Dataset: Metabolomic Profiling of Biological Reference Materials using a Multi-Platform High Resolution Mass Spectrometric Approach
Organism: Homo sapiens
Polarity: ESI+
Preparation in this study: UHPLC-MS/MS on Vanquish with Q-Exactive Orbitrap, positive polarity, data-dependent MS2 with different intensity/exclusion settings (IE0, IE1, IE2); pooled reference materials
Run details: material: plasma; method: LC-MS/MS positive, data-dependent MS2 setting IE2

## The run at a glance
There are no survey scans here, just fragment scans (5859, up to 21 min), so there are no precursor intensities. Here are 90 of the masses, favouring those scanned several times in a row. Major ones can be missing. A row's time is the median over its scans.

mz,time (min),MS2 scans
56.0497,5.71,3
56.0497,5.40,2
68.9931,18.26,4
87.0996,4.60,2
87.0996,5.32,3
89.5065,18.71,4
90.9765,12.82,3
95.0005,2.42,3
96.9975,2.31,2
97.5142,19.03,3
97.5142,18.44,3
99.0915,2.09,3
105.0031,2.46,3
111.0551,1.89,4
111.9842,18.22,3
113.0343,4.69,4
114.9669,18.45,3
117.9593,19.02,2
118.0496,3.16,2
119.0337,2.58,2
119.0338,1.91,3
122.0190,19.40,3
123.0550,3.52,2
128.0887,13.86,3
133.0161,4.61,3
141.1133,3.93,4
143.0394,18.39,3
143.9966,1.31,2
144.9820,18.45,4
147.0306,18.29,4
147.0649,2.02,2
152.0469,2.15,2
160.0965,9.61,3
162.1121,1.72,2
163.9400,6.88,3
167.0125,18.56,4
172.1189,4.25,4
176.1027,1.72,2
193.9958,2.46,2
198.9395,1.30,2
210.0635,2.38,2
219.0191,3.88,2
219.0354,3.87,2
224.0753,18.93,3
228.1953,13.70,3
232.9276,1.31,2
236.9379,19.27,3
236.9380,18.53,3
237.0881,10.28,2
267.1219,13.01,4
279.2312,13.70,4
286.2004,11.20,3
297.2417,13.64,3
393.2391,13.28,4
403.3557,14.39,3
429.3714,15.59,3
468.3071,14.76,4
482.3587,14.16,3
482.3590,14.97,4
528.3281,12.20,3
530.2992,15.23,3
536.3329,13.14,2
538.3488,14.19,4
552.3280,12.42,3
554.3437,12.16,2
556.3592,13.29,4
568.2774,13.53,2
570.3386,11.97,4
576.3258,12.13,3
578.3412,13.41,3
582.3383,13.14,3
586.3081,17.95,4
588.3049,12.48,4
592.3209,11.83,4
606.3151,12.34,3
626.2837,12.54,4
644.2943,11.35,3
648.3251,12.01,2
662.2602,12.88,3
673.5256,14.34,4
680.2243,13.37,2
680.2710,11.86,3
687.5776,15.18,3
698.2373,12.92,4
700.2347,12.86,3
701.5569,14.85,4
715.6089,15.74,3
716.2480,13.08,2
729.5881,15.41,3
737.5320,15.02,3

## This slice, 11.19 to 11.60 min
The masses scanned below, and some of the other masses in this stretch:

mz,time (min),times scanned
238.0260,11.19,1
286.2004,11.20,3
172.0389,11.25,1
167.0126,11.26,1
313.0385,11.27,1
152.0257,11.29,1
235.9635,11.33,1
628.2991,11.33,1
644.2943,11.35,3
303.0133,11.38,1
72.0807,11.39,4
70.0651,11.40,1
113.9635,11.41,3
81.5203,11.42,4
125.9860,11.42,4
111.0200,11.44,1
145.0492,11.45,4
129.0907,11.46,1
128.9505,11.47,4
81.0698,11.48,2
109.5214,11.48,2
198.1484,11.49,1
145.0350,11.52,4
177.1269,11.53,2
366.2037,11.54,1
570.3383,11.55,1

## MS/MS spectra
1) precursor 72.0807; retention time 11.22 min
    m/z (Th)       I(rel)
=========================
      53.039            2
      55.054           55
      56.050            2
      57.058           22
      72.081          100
Ion C4H10N+, likely [M+H]+ of C4H9N; structure open. Estimated probability 0.92.
Candidates, with the chance of each: Pyrrolidine, C1CCNC1 as [M+H]+ 0.19; 1-amino-2-methylpropan-2-ol, CC(C)(O)CN as [M+H-H2O]+ 0.05; not listed 0.76
Assigned peaks: 72.081 precursor; 55.054 C4H7+ loss of NH3

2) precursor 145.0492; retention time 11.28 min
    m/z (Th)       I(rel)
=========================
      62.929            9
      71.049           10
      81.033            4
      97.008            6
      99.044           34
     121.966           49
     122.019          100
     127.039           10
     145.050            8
Ion formula C6H9O4+; adduct and structure open. Much of the strong signal is not assigned to this ion.

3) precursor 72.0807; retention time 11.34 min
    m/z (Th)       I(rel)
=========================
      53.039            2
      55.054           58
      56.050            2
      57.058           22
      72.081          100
Ion C4H10N+, likely [M+H]+ of C4H9N; structure open. Estimated probability 0.92.
Candidates, with the chance of each: Pyrrolidine, C1CCNC1 as [M+H]+ 0.19; 1-amino-2-methylpropan-2-ol, CC(C)(O)CN as [M+H-H2O]+ 0.05; not listed 0.76
Assigned peaks: 72.081 precursor; 55.054 C4H7+ loss of NH3

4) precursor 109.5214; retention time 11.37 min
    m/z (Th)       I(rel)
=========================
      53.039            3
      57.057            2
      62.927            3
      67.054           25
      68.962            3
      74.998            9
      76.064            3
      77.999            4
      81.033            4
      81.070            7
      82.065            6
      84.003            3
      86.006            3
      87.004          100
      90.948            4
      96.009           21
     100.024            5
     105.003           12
Unassigned.

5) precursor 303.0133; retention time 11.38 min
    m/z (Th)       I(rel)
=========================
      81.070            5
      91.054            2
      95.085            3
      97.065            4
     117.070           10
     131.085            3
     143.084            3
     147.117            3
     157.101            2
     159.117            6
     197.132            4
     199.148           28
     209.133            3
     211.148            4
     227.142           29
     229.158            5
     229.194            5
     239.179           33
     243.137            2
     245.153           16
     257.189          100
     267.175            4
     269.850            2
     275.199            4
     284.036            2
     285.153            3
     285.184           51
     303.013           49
Ion formula C12H9ClN2NaO4+; adduct and structure open. This ion alone may not settle the call. Much of the strong signal is not assigned to this ion.

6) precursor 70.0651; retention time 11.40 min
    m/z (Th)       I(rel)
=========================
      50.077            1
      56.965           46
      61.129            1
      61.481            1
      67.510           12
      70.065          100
Ion formula C4H8N+; adduct and structure open. May be an in-source fragment.

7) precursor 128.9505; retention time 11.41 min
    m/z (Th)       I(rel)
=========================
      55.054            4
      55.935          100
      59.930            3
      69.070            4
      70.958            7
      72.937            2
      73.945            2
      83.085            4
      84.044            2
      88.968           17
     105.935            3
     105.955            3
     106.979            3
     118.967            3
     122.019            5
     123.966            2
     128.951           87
Reads as inorganic or metal-containing ion. Estimated probability 0.80.

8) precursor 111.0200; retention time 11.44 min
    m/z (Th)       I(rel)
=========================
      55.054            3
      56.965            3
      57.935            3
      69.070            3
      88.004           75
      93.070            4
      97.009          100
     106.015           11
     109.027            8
Ion formula probably C4H8KO+. This ion alone may not settle the call. Much of the strong signal is not assigned to this ion.

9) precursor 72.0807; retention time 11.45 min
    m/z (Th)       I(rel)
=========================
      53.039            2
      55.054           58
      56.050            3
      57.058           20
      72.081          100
Ion C4H10N+, likely [M+H]+ of C4H9N; structure open. Estimated probability 0.92.
Candidates, with the chance of each: Pyrrolidine, C1CCNC1 as [M+H]+ 0.19; 1-amino-2-methylpropan-2-ol, CC(C)(O)CN as [M+H-H2O]+ 0.05; not listed 0.76
Assigned peaks: 72.081 precursor; 56.050 C3H6N+ loss of CH4; 55.054 C4H7+ loss of NH3

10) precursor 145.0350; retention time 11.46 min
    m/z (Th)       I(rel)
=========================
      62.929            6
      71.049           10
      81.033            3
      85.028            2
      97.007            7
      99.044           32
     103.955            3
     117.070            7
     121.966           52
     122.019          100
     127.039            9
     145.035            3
Low-mass fragments fit 99.044 C5H7O2+, 71.049 C4H7O+.

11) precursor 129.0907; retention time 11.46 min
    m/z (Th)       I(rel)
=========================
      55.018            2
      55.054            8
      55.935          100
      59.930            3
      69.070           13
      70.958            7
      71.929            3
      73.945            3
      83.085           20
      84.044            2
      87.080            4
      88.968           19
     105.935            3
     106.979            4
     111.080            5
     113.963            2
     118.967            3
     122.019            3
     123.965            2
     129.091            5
Ion C7H13O2+, likely [M+H]+ of C7H12O2; structure open.

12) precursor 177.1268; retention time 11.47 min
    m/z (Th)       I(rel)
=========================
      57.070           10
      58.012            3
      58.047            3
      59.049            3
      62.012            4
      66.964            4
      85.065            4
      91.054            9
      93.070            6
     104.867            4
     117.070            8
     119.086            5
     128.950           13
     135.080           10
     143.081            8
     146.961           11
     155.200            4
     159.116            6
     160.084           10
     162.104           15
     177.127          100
Ion C12H17O+, likely [M+H]+ of C12H16O; structure open. Estimated probability 0.82.
Candidates for C12H16O [M+H]+, with the chance of each: 4-Methyl-1-phenylpentan-2-one, CC(C)CC(=O)Cc1ccccc1 0.09; 1-(4-methylphenyl)pentan-1-one, CCCCC(=O)c1ccc(C)cc1 0.05; Rhubafuran, CC1CC(C)(c2ccccc2)CO1 0.05; not listed 0.81
Assigned peaks: 177.127 precursor; 162.104 C11H14O+•; 159.116 C12H15+ loss of H2O; 135.080 C9H11O+ loss of C3H6; 119.086 C9H11+ loss of C3H6O; 117.070 C9H9+ loss of C3H8O; 93.070 C7H9+ loss of C5H8O; 91.054 C7H7+ loss of C5H10O; 85.065 C5H9O+ loss of C7H8; 59.049 C3H7O+ loss of C9H10; 57.070 C4H9+ loss of C8H8O

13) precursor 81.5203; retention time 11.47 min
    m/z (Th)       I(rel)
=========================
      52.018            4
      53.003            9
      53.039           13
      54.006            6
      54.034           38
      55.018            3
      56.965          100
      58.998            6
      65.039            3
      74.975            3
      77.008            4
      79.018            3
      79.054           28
Unknown.

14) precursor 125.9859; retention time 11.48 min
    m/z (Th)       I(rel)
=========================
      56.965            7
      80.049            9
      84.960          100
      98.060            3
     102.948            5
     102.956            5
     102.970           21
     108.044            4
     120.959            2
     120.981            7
Probably not a sample metabolite as such: calcium adduct ion, CaC3H4NO2+. Estimated probability 0.65.

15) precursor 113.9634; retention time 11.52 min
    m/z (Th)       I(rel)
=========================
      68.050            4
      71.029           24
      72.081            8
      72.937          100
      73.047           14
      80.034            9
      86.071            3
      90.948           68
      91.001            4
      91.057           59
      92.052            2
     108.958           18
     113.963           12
Probably not a sample metabolite as such: iron adduct ion, FeC2H4NO+. Estimated probability 0.97.

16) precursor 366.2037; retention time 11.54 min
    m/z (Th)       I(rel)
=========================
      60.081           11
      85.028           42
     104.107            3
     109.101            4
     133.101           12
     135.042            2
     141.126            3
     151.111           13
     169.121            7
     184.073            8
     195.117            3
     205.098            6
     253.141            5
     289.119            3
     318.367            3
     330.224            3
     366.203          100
Low-mass fragments fit 133.101 C10H13+, 109.101 C8H13+, 104.107 C5H14NO+, 85.028 C4H5O2+, 60.081 C3H10N+. Commonly read as 85.028 (the acylcarnitine marker), though other structures fit. Ranked ion formulas (unconfirmed): C16H33NO6P+ 0.12.

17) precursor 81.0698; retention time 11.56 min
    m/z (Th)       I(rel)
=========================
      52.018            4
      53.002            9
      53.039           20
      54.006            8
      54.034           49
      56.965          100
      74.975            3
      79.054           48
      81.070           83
Ion formula C6H9+; adduct and structure open. May be an in-source fragment.

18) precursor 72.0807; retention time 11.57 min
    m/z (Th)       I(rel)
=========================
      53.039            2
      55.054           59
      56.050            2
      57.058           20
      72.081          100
Ion C4H10N+, likely [M+H]+ of C4H9N; structure open. Estimated probability 0.92.
Candidates, with the chance of each: Pyrrolidine, C1CCNC1 as [M+H]+ 0.19; 1-amino-2-methylpropan-2-ol, CC(C)(O)CN as [M+H-H2O]+ 0.05; not listed 0.76
Assigned peaks: 72.081 precursor; 55.054 C4H7+ loss of NH3

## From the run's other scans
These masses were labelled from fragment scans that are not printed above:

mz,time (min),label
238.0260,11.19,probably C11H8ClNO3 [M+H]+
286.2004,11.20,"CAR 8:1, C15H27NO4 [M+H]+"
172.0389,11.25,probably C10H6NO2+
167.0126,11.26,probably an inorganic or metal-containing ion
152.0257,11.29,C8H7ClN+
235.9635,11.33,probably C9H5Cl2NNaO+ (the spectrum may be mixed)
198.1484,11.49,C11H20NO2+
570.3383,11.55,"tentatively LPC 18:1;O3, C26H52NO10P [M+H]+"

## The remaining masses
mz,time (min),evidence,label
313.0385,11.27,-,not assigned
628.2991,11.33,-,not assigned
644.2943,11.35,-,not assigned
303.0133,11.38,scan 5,probably C12H9ClN2NaO4+ (the spectrum may be mixed)
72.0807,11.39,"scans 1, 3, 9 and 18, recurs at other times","probably C4H9N [M+H]+ (perhaps background, or a peak's tail)"
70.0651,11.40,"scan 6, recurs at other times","probably C4H8N+ (perhaps background, or a peak's tail)"
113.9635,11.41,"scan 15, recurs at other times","probably an iron adduct ion (perhaps background, or a peak's tail)"
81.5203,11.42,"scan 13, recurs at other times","not assigned (perhaps background, or a peak's tail)"
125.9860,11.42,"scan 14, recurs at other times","probably a calcium adduct ion (perhaps background, or a peak's tail)"
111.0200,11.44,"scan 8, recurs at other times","tentatively C4H8KO+ (the spectrum may be mixed) (perhaps background, or a peak's tail)"
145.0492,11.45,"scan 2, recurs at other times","probably C6H9O4+ (the spectrum may be mixed) (perhaps background, or a peak's tail)"
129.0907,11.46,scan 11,probably C7H12O2 [M+H]+
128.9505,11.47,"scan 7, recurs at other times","probably an inorganic or metal-containing ion (perhaps background, or a peak's tail)"
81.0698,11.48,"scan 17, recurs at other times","probably C6H9+ (perhaps background, or a peak's tail)"
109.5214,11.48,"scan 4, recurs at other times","not assigned (perhaps background, or a peak's tail)"
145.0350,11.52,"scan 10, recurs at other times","not assigned (perhaps background, or a peak's tail)"
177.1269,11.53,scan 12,probably C12H16O [M+H]+
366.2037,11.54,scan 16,not assigned